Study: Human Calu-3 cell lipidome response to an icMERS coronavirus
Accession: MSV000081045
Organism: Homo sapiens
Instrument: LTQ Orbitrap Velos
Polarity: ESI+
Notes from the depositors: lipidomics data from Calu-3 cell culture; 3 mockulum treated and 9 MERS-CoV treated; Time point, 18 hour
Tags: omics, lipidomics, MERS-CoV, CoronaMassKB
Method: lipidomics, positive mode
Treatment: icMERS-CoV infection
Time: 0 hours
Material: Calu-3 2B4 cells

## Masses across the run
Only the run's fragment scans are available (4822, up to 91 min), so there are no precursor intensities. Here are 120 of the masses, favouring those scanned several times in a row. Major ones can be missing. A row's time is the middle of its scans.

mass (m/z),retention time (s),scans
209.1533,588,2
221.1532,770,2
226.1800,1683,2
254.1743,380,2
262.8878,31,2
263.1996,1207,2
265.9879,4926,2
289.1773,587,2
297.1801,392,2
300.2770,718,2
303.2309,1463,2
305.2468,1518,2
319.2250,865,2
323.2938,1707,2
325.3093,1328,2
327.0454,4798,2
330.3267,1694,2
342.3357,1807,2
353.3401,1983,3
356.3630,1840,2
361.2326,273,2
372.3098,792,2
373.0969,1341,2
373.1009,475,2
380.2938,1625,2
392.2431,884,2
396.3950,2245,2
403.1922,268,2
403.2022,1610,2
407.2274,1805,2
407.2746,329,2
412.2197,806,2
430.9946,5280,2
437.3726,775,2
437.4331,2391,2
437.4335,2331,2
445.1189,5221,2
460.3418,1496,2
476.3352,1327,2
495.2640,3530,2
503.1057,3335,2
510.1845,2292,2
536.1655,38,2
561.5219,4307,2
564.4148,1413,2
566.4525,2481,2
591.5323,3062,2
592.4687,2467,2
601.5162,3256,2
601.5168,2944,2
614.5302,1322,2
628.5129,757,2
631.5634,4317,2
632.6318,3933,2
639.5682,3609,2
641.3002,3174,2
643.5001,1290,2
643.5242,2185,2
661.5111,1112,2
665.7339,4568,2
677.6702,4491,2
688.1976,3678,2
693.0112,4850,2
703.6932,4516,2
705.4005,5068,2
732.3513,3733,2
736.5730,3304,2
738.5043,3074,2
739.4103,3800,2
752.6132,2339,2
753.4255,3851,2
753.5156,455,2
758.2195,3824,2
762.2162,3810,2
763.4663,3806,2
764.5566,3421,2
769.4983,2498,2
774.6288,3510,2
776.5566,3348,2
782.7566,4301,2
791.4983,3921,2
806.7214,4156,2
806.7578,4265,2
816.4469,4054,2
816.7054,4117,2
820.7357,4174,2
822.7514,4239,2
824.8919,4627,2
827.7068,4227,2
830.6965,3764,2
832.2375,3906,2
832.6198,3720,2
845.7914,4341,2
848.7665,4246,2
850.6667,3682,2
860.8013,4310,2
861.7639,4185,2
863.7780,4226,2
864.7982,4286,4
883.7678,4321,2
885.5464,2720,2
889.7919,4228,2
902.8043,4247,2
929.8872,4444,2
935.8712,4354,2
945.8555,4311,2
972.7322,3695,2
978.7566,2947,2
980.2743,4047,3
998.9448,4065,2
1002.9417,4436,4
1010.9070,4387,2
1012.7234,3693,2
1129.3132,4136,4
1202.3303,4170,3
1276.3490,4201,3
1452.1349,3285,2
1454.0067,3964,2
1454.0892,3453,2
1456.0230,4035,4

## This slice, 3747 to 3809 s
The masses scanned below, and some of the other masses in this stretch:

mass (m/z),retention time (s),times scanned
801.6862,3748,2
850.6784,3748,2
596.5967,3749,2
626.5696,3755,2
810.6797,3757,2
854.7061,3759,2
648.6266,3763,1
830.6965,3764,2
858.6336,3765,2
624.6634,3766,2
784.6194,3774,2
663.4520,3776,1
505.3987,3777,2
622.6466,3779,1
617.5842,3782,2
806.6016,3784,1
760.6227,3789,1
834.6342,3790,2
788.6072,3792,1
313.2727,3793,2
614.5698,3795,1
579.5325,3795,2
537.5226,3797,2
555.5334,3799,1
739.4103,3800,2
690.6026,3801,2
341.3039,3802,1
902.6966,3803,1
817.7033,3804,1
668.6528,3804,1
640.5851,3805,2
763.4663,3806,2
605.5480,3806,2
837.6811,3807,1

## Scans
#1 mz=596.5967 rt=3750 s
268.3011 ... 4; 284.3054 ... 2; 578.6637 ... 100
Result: Ion formula C38H78NO3+; adduct and structure open. A better scan would help confirm this. Much of the strong signal is not assigned to this ion.

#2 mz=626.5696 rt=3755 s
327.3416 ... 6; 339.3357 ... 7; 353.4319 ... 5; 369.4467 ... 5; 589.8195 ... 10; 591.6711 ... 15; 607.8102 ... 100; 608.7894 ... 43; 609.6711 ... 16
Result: Best ion formula, uncertain: C38H76NO5+. A better scan would help confirm this.

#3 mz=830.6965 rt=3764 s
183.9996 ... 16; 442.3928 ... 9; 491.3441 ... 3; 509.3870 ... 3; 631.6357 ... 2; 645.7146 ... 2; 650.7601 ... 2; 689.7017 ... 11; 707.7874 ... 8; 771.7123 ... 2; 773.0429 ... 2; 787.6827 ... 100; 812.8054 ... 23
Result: Likely formula C48H96NO7P ([M+H]+, ion C48H97NO7P+). Confidence 0.87. Likely class: Glycerophospholipids. A better scan would help confirm this.
Peaks:
  183.9996 C3H7NO6P+

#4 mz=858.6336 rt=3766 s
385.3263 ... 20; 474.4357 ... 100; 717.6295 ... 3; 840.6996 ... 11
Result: Ion formula C51H89NO7P+; adduct and structure open. A better scan would help confirm this. Confidence 0.96.

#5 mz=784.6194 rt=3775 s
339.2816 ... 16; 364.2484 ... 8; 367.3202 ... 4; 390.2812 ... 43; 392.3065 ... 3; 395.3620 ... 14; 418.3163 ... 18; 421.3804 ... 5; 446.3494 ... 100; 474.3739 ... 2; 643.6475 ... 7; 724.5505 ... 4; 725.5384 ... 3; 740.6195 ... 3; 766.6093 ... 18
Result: Ion formula C45H87NO7P+; adduct and structure open. A better scan would help confirm this.

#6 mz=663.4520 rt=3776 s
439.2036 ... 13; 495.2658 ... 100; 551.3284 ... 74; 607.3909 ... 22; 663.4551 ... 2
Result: [M+H]+ of C42H63O4P; probably Tris(2,4-di-tert-butylphenyl)phosphate, CC(C)(C)c1ccc(OP(=O)(Oc2ccc(C(C)(C)C)cc2C(C)(C)C)Oc2ccc(C(C)(C)C)cc2C(C)(C)C)c(C(C)(C)C)c1 or a near isomer. Confidence 0.75. Likely class: Organic phosphoric acids and derivatives.
Peaks:
  663.4551 C42H64O4P+ (precursor)
  607.3909 C38H56O4P+ (C4H8 lost)
  551.3284 C34H48O4P+
  495.2658 C30H40O4P+
  439.2036 C26H32O4P+
Structure candidates for C42H63O4P [M+H]+, most likely first:
  40% Tris(2,4-di-tert-butylphenyl)phosphate, CC(C)(C)c1ccc(OP(=O)(Oc2ccc(C(C)(C)C)cc2C(C)(C)C)Oc2ccc(C(C)(C)C)cc2C(C)(C)C)c(C(C)(C)C)c1
  4% tris(3,5-ditert-butylphenyl) phosphate, CC(C)(C)c1cc(OP(=O)(Oc2cc(C(C)(C)C)cc(C(C)(C)C)c2)Oc2cc(C(C)(C)C)cc(C(C)(C)C)c2)cc(C(C)(C)C)c1
  56% other

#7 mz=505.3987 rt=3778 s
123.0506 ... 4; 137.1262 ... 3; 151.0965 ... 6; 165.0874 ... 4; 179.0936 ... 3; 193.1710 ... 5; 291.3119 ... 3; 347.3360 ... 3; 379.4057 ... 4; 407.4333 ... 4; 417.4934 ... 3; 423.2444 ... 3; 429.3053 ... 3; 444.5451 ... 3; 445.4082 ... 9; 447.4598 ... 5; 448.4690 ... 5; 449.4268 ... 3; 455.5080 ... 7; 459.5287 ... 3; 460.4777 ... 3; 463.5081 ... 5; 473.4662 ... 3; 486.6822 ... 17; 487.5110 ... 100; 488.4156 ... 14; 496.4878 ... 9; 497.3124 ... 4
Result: Best ion formula, uncertain: C30H53N2O4+. A better scan would help confirm this.

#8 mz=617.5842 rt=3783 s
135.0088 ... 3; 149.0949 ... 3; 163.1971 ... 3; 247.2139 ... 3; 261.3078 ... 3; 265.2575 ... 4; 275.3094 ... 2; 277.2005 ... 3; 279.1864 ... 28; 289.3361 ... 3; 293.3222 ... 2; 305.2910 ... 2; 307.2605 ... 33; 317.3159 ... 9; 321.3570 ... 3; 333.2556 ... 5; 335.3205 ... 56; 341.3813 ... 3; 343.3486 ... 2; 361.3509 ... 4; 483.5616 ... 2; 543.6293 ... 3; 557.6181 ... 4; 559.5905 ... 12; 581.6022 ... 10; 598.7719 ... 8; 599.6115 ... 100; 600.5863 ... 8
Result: Best ion formula, uncertain: C41H77O3+. A better scan would help confirm this. Much of the strong signal is not assigned to this ion.

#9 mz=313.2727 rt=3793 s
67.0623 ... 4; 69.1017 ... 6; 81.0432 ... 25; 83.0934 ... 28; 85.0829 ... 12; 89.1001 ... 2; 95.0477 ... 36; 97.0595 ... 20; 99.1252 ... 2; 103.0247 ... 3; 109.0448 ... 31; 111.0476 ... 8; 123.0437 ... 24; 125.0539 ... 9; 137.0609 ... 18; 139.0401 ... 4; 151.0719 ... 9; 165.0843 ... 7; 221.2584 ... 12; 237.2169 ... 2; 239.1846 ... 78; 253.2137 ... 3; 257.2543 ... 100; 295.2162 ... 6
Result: Best ion formula, uncertain: C19H37O3+. A better scan would help confirm this. Much of the strong signal is not assigned to this ion.

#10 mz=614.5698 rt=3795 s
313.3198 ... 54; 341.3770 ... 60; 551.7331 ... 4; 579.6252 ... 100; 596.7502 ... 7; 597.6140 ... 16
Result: Best ion formula, uncertain: C37H76NO5+. Much of the strong signal is not assigned to this ion.

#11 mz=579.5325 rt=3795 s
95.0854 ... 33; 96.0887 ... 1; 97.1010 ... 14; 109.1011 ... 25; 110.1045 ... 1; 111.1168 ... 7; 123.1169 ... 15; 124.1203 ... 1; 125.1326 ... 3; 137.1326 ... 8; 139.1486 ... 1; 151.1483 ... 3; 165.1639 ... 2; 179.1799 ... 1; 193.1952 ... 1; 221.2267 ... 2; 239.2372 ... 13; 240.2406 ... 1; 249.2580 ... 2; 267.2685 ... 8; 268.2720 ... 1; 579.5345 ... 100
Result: Best ion formula, uncertain: C37H71O4+.
Peaks:
  579.5345 C37H71O4+ (precursor)
  267.2685 C18H35O+
  249.2580 C18H33+
  239.2372 C16H31O+
  221.2267 C16H29+
  165.1639 C12H21+
  151.1483 C11H19+
  137.1326 C10H17+
  125.1326 C9H17+
  123.1169 C9H15+
  111.1168 C8H15+
  109.1011 C8H13+
  97.1010 C7H13+
  95.0854 C7H11+

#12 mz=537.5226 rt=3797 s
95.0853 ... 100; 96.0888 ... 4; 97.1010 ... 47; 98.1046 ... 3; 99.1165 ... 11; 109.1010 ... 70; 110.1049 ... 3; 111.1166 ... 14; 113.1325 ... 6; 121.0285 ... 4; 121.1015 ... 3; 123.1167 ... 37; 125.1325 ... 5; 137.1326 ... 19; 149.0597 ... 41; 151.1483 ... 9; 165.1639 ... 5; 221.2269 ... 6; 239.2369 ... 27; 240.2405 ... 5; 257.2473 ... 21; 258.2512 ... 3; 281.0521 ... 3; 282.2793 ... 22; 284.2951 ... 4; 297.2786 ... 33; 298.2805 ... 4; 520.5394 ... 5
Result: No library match. Formula candidates: C35H69O3+, score 0.83. The first would be C35H68O3 as [M+H]+. Under C35H69O3+: assigned product ions: 297.2786 C19H37O2+, 257.2473 C16H33O2+, 239.2369 C16H31O+, 221.2269 C16H29+, 165.1639 C12H21+, 151.1483 C11H19+, 137.1326 C10H17+, 125.1325 C9H17+, 123.1167 C9H15+, 113.1325 C8H17+, 111.1166 C8H15+, 109.1010 C8H13+, 99.1165 C7H15+, 97.1010 C7H13+, 95.0853 C7H11+.

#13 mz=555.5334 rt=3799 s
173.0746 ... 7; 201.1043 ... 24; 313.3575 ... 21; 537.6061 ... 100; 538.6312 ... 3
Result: Best ion formula, uncertain: C35H71O4+. A better scan would help confirm this. Much of the strong signal is not assigned to this ion.

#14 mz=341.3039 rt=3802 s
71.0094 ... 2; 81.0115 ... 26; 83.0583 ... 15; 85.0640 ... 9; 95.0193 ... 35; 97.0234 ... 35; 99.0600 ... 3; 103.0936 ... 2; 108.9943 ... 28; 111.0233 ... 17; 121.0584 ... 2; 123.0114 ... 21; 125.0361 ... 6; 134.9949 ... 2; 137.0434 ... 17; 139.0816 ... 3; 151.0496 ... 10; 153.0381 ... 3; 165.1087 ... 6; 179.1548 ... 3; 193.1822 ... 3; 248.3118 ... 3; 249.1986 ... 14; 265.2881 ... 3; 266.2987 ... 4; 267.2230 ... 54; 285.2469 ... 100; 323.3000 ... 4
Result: Best ion formula, uncertain: C21H41O3+. Much of the strong signal is not assigned to this ion.

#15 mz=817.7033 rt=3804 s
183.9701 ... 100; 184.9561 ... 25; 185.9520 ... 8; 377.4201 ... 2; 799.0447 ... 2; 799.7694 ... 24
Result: Best ion formula, uncertain: C47H96N2O6P+. The selected precursor is its M+2 isotope peak.

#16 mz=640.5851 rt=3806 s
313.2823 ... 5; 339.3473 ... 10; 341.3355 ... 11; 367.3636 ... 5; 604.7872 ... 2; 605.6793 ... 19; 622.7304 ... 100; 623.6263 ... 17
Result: Best ion formula, uncertain: C39H78NO5+. A better scan would help confirm this. Much of the strong signal is not assigned to this ion.

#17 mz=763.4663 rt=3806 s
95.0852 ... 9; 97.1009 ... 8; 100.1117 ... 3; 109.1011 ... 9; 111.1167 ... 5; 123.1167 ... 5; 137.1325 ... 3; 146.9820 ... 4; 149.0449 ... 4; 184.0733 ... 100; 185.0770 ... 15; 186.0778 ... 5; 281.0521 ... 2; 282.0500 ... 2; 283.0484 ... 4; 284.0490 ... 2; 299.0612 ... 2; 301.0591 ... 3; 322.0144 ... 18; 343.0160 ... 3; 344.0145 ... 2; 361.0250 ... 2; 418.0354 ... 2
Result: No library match. Formula: undetermined. Low-mass fragments fit 123.1167 C9H15+, 111.1167 C8H15+, 109.1011 C8H13+, 97.1009 C7H13+, 95.0852 C7H11+.

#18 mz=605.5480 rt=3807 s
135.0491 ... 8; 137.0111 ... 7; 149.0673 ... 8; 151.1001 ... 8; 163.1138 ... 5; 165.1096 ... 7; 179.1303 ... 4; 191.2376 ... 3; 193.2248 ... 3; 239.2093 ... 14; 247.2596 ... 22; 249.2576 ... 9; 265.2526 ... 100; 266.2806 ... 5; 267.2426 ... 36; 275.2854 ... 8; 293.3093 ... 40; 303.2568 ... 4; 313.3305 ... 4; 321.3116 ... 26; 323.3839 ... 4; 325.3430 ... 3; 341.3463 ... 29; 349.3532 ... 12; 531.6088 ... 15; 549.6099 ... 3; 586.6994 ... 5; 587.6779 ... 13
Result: Best ion formula, uncertain: C39H73O4+.

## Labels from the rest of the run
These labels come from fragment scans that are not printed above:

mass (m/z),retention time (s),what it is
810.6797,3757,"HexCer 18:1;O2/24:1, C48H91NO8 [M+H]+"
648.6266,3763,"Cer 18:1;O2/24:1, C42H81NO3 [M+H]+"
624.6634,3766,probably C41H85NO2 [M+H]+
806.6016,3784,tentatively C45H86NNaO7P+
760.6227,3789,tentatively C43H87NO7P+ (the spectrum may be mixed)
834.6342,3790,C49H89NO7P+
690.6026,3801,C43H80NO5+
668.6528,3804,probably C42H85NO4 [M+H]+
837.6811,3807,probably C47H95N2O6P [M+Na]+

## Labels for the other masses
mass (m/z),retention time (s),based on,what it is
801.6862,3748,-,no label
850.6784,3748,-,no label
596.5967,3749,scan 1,probably C38H78NO3+ (the spectrum may be mixed)
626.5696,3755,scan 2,tentatively C38H76NO5+
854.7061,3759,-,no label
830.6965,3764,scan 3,probably C48H96NO7P [M+H]+
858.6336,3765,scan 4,probably C51H89NO7P+
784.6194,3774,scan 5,probably C45H87NO7P+
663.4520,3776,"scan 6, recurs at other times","likely Tris(2,4-di-tert-butylphenyl)phosphate or an isomer, C42H63O4P [M+H]+, usually a lab contaminant (perhaps background, or a peak's tail)"
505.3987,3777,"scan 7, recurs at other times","tentatively C30H53N2O4+ (perhaps background, or a peak's tail)"
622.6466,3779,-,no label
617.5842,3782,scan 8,tentatively C41H77O3+ (the spectrum may be mixed)
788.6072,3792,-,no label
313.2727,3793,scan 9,tentatively C19H37O3+ (the spectrum may be mixed)
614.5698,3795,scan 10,tentatively C37H76NO5+ (the spectrum may be mixed)
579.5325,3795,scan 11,tentatively C37H71O4+
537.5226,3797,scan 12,no label
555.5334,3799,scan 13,tentatively C35H71O4+ (the spectrum may be mixed)
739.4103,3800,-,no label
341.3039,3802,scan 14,tentatively C21H41O3+ (the spectrum may be mixed)
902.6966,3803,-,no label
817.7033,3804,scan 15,perhaps an isotope peak of C47H96N2O6P+
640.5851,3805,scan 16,tentatively C39H78NO5+ (the spectrum may be mixed)
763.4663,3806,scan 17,no label
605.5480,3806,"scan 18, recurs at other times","tentatively C39H73O4+ (perhaps background, or a peak's tail)"